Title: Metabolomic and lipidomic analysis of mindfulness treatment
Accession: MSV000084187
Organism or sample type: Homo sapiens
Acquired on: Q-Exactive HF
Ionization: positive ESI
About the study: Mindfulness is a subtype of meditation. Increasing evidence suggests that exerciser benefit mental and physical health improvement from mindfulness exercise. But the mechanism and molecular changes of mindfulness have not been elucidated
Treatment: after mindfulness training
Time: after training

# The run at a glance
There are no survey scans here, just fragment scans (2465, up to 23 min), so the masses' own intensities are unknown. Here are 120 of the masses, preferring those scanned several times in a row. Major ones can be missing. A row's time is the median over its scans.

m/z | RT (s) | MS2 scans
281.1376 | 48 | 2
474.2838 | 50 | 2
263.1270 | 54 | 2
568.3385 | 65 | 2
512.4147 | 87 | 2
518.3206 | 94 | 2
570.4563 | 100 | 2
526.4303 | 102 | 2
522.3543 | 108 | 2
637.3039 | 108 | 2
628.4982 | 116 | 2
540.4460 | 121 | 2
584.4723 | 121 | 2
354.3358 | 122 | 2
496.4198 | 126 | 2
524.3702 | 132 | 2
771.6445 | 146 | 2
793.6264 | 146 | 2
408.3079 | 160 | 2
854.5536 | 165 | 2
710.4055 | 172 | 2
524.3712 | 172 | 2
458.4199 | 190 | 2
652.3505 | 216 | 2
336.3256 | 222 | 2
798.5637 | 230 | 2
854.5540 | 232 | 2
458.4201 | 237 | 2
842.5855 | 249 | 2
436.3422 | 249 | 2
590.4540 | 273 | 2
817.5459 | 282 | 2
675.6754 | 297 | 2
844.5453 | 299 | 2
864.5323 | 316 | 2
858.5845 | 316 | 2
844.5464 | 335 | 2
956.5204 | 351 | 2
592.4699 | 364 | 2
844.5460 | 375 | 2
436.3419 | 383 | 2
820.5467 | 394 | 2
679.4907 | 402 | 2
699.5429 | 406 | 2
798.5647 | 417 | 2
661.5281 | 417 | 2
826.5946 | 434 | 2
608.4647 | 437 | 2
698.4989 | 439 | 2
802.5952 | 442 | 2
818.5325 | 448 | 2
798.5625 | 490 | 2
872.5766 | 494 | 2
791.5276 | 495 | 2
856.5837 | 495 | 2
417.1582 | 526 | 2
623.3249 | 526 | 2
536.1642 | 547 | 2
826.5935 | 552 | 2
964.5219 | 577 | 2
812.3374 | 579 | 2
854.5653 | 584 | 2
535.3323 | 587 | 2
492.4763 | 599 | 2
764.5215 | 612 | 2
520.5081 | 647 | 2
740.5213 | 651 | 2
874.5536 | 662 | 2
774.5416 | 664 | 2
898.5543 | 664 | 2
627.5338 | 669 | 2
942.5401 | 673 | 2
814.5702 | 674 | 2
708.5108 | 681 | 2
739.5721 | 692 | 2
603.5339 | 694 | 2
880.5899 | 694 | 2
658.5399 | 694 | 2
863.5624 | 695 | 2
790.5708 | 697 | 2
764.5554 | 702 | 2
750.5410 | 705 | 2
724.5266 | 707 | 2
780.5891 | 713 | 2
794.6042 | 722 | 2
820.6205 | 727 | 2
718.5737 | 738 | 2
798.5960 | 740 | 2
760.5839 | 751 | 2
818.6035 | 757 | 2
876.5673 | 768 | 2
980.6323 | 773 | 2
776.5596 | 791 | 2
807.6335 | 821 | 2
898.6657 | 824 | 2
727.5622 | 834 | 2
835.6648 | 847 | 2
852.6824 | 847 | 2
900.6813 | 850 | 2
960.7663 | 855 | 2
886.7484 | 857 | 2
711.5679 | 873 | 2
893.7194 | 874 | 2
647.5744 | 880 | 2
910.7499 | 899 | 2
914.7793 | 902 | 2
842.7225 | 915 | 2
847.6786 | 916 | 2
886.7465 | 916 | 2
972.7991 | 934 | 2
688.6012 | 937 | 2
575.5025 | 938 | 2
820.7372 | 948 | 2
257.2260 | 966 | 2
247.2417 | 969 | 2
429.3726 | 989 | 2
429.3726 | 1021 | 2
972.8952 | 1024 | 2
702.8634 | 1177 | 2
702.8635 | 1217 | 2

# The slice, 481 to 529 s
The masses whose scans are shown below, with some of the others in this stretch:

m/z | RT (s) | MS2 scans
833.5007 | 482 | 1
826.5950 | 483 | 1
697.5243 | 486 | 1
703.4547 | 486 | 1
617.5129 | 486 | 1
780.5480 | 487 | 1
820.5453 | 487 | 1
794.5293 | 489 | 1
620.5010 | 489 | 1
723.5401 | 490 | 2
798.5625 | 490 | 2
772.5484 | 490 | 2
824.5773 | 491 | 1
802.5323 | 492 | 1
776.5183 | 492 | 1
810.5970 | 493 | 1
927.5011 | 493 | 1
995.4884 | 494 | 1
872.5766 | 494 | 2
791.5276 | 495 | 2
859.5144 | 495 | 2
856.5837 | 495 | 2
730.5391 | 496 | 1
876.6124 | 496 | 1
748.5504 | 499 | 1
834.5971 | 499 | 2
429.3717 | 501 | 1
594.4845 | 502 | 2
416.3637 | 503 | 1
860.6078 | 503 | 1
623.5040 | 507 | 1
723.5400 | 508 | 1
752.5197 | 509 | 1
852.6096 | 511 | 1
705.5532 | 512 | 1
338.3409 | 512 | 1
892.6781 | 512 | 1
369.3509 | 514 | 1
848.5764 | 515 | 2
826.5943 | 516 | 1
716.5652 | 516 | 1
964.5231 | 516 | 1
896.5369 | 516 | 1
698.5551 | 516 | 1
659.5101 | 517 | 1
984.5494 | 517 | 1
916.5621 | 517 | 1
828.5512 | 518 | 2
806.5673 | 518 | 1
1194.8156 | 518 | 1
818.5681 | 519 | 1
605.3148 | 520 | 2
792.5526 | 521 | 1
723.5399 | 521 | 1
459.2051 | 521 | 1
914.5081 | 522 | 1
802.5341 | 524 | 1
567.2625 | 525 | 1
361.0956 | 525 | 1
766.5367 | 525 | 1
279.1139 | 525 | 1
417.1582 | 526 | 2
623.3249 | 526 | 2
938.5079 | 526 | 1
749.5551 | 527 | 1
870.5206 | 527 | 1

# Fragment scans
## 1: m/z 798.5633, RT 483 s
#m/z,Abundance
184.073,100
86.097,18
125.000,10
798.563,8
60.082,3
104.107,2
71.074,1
[M+H]+ of PC 36:4;O, C44H80NO9P. (p = 0.97).
Peak assignments:
  86.097 C5H12N+
  125.000 C2H6O4P+
  184.073 C5H15NO4P+
  798.563 C44H81NO9P+ precursor

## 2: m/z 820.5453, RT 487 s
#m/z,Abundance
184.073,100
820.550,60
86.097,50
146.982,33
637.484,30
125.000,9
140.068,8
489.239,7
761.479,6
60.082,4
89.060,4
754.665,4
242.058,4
Appears at about the same time as scan 1, and the two masses fit one molecule, C44H80NO9P, as [M+H]+ there and [M+Na]+ here. That would make the ion C44H80NNaO9P+.
Peak assignments:
  60.082 C3H10N+
  86.097 C5H12N+
  140.068 C5H11NNaO2+
  146.982 C2H5NaO4P+
  489.239 C25H39NaO6P+
  820.550 C44H80NNaO9P+ precursor

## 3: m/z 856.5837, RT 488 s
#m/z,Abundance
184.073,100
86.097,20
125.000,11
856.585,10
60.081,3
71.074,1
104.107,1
PC 42:9, C50H82NO8P, [M+H]+; phosphatidylcholine by its class-specific fragments. Only the total of carbons and double bonds is known.
Peak assignments:
  86.097 C5H12N+
  125.000 C2H6O4P+
  184.073 C5H15NO4P+
  856.585 C50H83NO8P+ precursor

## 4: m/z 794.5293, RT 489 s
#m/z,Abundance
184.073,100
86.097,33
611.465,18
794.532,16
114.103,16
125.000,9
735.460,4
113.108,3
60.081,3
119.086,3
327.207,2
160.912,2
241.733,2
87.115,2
Low-mass fragments fit 114.103 C5H12N3+, 86.097 C5H12N+. No formula scored well. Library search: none.

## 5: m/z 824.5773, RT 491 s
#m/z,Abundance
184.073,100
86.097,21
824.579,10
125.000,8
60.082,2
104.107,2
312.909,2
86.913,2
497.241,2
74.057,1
[M+H]+ of PC 38:5;O, C46H82NO9P. (p = 0.94).
Peak assignments:
  86.097 C5H12N+
  125.000 C2H6O4P+
  184.073 C5H15NO4P+
  824.579 C46H83NO9P+ precursor

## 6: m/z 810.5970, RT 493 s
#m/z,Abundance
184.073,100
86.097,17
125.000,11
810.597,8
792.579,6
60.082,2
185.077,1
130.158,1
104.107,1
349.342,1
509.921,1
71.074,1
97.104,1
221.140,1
phosphatidylcholine; PC 38:4; C46H84NO8P; [M+H]+.
Peak assignments:
  86.097 C5H12N+
  125.000 C2H6O4P+
  184.073 C5H15NO4P+
  810.597 C46H85NO8P+ precursor

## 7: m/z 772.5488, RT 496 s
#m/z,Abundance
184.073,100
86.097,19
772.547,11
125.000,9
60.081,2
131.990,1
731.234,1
Probably PC 34:3;O, C42H78NO9P, as [M+H]+. (p = 0.87).
Peak assignments:
  86.097 C5H12N+
  125.000 C2H6O4P+
  184.073 C5H15NO4P+
  772.547 C42H79NO9P+ precursor

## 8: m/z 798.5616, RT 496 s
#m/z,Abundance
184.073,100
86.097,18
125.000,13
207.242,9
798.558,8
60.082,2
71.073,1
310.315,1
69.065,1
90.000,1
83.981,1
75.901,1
[M+H]+ of PC 36:4;O, C44H80NO9P. (p = 0.96).
Peak assignments:
  86.097 C5H12N+
  125.000 C2H6O4P+
  184.073 C5H15NO4P+
  798.558 C44H81NO9P+ precursor

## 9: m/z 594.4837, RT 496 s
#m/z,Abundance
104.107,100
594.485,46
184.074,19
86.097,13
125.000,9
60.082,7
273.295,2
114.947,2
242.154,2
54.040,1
The ion is C32H69NO6P+. (p = 1.00). Class: Glycerophospholipids.
Peak assignments:
  60.082 C3H10N+
  86.097 C5H12N+
  104.107 C5H14NO+
  125.000 C2H6O4P+
  184.074 C5H15NO4P+
  594.485 C32H69NO6P+ precursor

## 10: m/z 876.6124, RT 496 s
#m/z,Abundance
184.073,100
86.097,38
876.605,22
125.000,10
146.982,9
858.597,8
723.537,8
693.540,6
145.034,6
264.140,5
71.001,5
Probably PC 42:7;O, C50H86NO9P, as [M+H]+. (p = 0.83).
Peak assignments:
  86.097 C5H12N+
  125.000 C2H6O4P+
  184.073 C5H15NO4P+
  264.140 C18H18NO+
  693.540 C45H74O3P+
  876.605 C50H87NO9P+ precursor

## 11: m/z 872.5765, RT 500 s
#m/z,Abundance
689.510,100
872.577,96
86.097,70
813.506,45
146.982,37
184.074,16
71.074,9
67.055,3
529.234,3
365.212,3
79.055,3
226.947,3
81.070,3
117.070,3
Tentatively the lipid PC 40:6;O (C48H84NO9P, [M+Na]+). (p = 0.61).
Peak assignments:
  86.097 C5H12N+
  146.982 C2H5NaO4P+
  813.506 C45H75NaO9P+ (loss of C3H9N)
  872.577 C48H84NNaO9P+ precursor

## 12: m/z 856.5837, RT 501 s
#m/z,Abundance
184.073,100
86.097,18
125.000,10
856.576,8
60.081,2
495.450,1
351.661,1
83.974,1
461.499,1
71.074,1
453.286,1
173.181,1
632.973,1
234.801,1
[M+H]+ of PC 42:9, C50H82NO8P (rule-based lipid annotation). Only the total of carbons and double bonds is known.
Peak assignments:
  86.097 C5H12N+
  125.000 C2H6O4P+
  184.073 C5H15NO4P+

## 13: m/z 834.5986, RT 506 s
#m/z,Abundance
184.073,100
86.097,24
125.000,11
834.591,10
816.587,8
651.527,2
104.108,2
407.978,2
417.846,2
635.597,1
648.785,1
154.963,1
[M+H]+ of PC 40:6, C48H84NO8P (rule-based lipid annotation). Only the total of carbons and double bonds is known.
Peak assignments:
  86.097 C5H12N+
  125.000 C2H6O4P+
  184.073 C5H15NO4P+

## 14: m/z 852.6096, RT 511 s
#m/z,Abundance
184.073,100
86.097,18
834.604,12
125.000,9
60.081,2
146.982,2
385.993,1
Probably PC 40:5;O, C48H86NO9P, as [M+H]+. (p = 0.74).
Peak assignments:
  86.097 C5H12N+
  125.000 C2H6O4P+
  184.073 C5H15NO4P+
  834.604 C48H85NO8P+ (loss of H2O)

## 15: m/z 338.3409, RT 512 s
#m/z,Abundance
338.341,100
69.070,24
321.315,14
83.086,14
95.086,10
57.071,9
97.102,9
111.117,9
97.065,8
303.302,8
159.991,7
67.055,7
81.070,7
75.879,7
The ion is C22H44NO+. (p = 1.00).
Peak assignments:
  57.071 C4H9+
  67.055 C5H7+
  69.070 C5H9+
  81.070 C6H9+
  83.086 C6H11+
  95.086 C7H11+
  97.065 C6H9O+
  97.102 C7H13+
  111.117 C8H15+
  321.315 C22H41O+ (loss of NH3)
  338.341 C22H44NO+ precursor

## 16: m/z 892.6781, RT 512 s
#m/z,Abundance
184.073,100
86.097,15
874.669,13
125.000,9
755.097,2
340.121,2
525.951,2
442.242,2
phosphatidylcholine; PC 44:5; C52H94NO8P; [M+H]+.
Peak assignments:
  86.097 C5H12N+
  125.000 C2H6O4P+
  184.073 C5H15NO4P+
  874.669 C52H93NO7P+ (loss of H2O)

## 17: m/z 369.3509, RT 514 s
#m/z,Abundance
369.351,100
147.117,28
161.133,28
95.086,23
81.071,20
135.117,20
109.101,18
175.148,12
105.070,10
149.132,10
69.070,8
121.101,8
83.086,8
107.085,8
The ion is C27H45+. (p = 1.00). Class: Steroids and steroid derivatives. Possibly formed in the source.
Peak assignments:
  69.070 C5H9+
  81.071 C6H9+
  83.086 C6H11+
  95.086 C7H11+
  105.070 C8H9+
  107.085 C8H11+
  109.101 C8H13+
  121.101 C9H13+
  135.117 C10H15+
  147.117 C11H15+
  149.132 C11H17+
  161.133 C12H17+
  175.148 C13H19+
  369.351 C27H45+ precursor

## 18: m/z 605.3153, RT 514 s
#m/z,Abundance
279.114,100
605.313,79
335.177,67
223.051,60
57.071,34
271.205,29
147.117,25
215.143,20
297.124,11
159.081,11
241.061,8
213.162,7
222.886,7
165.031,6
C33H50O6P2, seen as [M+H]+. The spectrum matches Bis (2,4-di-tert-butylphenyl) pentaerythritol diphosphite, CC(C)(C)c1ccc(OP2OCC3(CO2)COP(Oc2ccc(C(C)(C)C)cc2C(C)(C)C)OC3)c(C(C)(C)C)c1 (MSI level 2).
Peak assignments:
  159.081 C11H11O+
  279.114 C8H25O6P2+
  605.313 C33H51O6P2+ precursor

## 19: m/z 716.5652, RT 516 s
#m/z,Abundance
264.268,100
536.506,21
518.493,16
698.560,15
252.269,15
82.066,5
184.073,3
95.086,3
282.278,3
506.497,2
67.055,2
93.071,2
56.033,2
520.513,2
C40H77NO9, seen as [M+H]+: HexCer 34:1;O3. Class: hexosylceramide.
Peak assignments:
  252.269 C17H34N+
  264.268 C18H34N+
  506.497 C33H64NO2+
  520.513 C34H66NO2+
  536.506 C34H66NO3+
  698.560 C40H76NO8+ (loss of H2O)

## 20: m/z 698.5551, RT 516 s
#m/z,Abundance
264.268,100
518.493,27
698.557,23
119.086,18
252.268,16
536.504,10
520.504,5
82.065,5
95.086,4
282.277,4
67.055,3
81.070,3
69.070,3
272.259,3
Comes out with scan 19, and the two masses fit one molecule, C40H77NO9, as [M+H]+ there and [M+H-H2O]+ here. Going by this scan only: [M+H]+ of HexCer 18:1;O2/16:1, C40H75NO8 (rule-based lipid annotation). Double-bond positions are not determined.
Peak assignments:
  82.065 C5H8N+
  95.086 C7H11+
  119.086 C9H11+
  252.268 C17H34N+
  264.268 C18H34N+
  518.493 C34H64NO2+
  536.504 C34H66NO3+
  698.557 C40H76NO8+ precursor

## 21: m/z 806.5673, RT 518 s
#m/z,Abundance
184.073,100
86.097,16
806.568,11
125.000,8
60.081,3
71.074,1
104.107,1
PC 38:6, C46H80NO8P, [M+H]+; phosphatidylcholine by its class-specific fragments.
Peak assignments:
  86.097 C5H12N+
  125.000 C2H6O4P+
  184.073 C5H15NO4P+
  806.568 C46H81NO8P+ precursor

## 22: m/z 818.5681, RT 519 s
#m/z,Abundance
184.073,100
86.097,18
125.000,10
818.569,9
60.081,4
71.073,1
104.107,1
The ion is C47H81NO8P+. (p = 0.94). Class: Glycerophospholipids.
Peak assignments:
  60.081 C3H10N+
  86.097 C5H12N+
  125.000 C2H6O4P+
  184.073 C5H15NO4P+
  818.569 C47H81NO8P+ precursor

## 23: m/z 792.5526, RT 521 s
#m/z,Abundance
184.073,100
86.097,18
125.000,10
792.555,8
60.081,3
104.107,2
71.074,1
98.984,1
The ion is C45H79NO8P+. (p = 0.99). Class: Glycerophospholipids.
Peak assignments:
  86.097 C5H12N+
  125.000 C2H6O4P+
  184.073 C5H15NO4P+
  792.555 C45H79NO8P+ precursor

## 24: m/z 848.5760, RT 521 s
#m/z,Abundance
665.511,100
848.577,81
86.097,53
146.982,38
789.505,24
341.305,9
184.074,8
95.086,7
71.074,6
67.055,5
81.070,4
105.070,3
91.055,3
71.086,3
Ion formula probably C46H84NNaO9P+. (p = 0.80). Class: Glycerophospholipids.
Peak assignments:
  67.055 C5H7+
  86.097 C5H12N+
  95.086 C7H11+
  146.982 C2H5NaO4P+
  341.305 C21H41O3+
  789.505 C43H75NaO9P+ (loss of C3H9N)
  848.577 C46H84NNaO9P+ precursor

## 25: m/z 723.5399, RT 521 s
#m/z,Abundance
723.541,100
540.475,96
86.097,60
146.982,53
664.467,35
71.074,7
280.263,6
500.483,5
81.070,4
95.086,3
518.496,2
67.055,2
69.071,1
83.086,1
[M+Na]+ of SM 34:2;O2, C39H77N2O6P. (p = 0.98).
Peak assignments:
  86.097 C5H12N+
  146.982 C2H5NaO4P+
  280.263 C16H35NNaO+
  540.475 C34H63NNaO2+
  664.467 C36H68NNaO6P+ (loss of C3H9N)
  723.541 C39H77N2NaO6P+ precursor

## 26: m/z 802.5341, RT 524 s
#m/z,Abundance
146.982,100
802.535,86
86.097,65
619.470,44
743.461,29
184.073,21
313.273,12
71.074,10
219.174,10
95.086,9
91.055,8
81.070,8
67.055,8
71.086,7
The ion is C44H78NNaO8P+. (p = 0.97). Class: Glycerophospholipids.
Peak assignments:
  67.055 C5H7+
  71.086 C5H11+
  81.070 C6H9+
  86.097 C5H12N+
  91.055 C7H7+
  95.086 C7H11+
  146.982 C2H5NaO4P+
  219.174 C15H23O+
  743.461 C41H69NaO8P+ (loss of C3H9N)
  802.535 C44H78NNaO8P+ precursor

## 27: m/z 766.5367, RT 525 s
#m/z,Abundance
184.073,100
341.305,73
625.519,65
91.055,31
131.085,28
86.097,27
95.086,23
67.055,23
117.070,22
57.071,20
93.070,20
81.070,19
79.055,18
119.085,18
The ion is C43H77NO8P+. (p = 1.00). Class: Glycerophospholipids.
Peak assignments:
  57.071 C4H9+
  67.055 C5H7+
  79.055 C6H7+
  81.070 C6H9+
  86.097 C5H12N+
  91.055 C7H7+
  93.070 C7H9+
  95.086 C7H11+
  117.070 C9H9+
  119.085 C9H11+
  131.085 C10H11+
  184.073 C5H15NO4P+
  341.305 C21H41O3+

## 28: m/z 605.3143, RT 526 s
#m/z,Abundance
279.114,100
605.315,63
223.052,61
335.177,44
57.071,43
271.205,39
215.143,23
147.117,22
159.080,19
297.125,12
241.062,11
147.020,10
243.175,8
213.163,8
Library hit: Bis (2,4-di-tert-butylphenyl) pentaerythritol diphosphite; C33H50O6P2; [M+H]+; CC(C)(C)c1cc(C(C)(C)C)ccc1OP1OCC2(COP(Oc3ccc(C(C)(C)C)cc3C(C)(C)C)OC2)CO1.
Peak assignments:
  57.071 C4H9+
  147.020 C5H8O3P+
  147.117 C11H15+
  159.080 C11H11O+
  213.163 C16H21+
  215.143 C15H19O+
  223.052 C11H12O3P+
  243.175 C17H23O+
  271.205 C19H27O+
  605.315 C33H51O6P2+ precursor

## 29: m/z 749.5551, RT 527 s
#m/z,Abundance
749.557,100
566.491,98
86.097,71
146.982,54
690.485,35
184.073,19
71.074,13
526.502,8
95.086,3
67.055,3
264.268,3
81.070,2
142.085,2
Likely formula C41H79N2O6P ([M+Na]+, ion C41H79N2NaO6P+). (p = 0.98). Class: Sphingolipids.
Peak assignments:
  86.097 C5H12N+
  146.982 C2H5NaO4P+
  526.502 C36H64NO+
  690.485 C38H70NNaO6P+ (loss of C3H9N)
  749.557 C41H79N2NaO6P+ precursor

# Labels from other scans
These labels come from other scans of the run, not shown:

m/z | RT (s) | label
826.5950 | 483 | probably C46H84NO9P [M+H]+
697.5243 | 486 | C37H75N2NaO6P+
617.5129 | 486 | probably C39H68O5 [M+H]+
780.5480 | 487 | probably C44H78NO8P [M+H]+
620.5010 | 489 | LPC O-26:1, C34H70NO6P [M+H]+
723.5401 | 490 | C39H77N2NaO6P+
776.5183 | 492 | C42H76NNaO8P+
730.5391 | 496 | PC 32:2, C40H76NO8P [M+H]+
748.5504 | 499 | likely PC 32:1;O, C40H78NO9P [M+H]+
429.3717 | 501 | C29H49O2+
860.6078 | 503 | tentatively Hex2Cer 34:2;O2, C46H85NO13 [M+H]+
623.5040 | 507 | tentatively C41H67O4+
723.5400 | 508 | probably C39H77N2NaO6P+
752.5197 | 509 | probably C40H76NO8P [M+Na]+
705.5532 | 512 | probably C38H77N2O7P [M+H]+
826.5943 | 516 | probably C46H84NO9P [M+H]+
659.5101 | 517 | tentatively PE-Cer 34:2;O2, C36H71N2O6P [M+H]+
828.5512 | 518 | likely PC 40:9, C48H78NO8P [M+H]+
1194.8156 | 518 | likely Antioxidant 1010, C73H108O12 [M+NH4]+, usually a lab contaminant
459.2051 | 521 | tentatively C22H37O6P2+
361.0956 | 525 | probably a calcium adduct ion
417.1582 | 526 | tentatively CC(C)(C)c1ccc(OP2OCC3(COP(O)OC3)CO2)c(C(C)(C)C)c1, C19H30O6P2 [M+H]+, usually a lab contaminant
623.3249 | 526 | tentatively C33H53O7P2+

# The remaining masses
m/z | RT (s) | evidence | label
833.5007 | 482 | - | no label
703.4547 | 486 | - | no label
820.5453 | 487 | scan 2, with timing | probably [M+Na]+ of the molecule that gives 798.5625 (PC 36:4;O)
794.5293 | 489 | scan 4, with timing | probably [M+Na]+ of the molecule that gives 772.5484 (likely PC 34:3;O)
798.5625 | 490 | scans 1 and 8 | PC 36:4;O, C44H80NO9P [M+H]+
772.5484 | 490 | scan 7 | likely PC 34:3;O, C42H78NO9P [M+H]+
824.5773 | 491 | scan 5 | PC 38:5;O, C46H82NO9P [M+H]+
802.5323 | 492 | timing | probably [M+Na]+ of the molecule that gives 780.5480 (C44H78NO8P)
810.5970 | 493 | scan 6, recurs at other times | PC 38:4, C46H84NO8P [M+H]+ (perhaps background, or a peak's tail)
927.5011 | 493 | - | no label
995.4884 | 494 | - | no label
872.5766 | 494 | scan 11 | tentatively PC 40:6;O, C48H84NO9P [M+Na]+
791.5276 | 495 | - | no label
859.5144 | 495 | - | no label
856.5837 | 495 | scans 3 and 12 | PC 42:9, C50H82NO8P [M+H]+
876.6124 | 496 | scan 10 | likely PC 42:7;O, C50H86NO9P [M+H]+
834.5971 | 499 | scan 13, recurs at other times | PC 40:6, C48H84NO8P [M+H]+ (perhaps background, or a peak's tail)
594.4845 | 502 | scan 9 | C32H69NO6P+
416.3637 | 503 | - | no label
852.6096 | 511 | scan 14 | likely PC 40:5;O, C48H86NO9P [M+H]+
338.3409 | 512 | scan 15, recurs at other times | C22H44NO+ (perhaps background, or a peak's tail)
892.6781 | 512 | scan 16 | PC 44:5, C52H94NO8P [M+H]+
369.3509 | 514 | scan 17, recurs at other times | C27H45+ (perhaps background, or a peak's tail)
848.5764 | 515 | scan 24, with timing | probably [M+Na]+ of the molecule that gives 826.5943 (C46H84NO9P)
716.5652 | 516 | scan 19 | putatively HexCer 34:1;O3, C40H77NO9 [M+H]+
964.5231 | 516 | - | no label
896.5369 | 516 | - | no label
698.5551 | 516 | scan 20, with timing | HexCer 18:1;O2/16:1, C40H75NO8 [M+H]+, though it may just be [M+H-H2O]+ of the molecule that gives 716.5652 (putatively HexCer 34:1;O3)
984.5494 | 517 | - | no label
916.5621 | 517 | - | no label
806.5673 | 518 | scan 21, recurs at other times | PC 38:6, C46H80NO8P [M+H]+ (perhaps background, or a peak's tail)
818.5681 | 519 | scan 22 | C47H81NO8P+
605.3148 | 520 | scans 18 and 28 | putatively Bis (2,4-di-tert-butylphenyl) pentaerythritol diphosphite, C33H50O6P2 [M+H]+, usually a lab contaminant
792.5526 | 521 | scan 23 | C45H79NO8P+
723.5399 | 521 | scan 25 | SM 34:2;O2, C39H77N2O6P [M+Na]+
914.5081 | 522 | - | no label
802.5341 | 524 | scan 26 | C44H78NNaO8P+
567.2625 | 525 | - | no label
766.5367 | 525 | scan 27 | C43H77NO8P+
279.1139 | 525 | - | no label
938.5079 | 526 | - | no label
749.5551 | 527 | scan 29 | probably C41H79N2O6P [M+Na]+
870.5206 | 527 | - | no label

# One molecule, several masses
- At 487 s, 2 masses probably come from one molecule, C44H78NO8P: 780.5480 [M+H]+ and 802.5323 [M+Na]+.
- At 490 s, 2 masses probably come from one molecule, PC 36:4;O (C44H80NO9P): 798.5625 [M+H]+ and 820.5453 [M+Na]+.
- At 490 s, 2 masses probably come from one molecule, likely PC 34:3;O (C42H78NO9P): 772.5484 [M+H]+ and 794.5293 [M+Na]+.
- At 516 s, 2 masses probably come from one molecule, C46H84NO9P: 826.5943 [M+H]+ and 848.5764 [M+Na]+.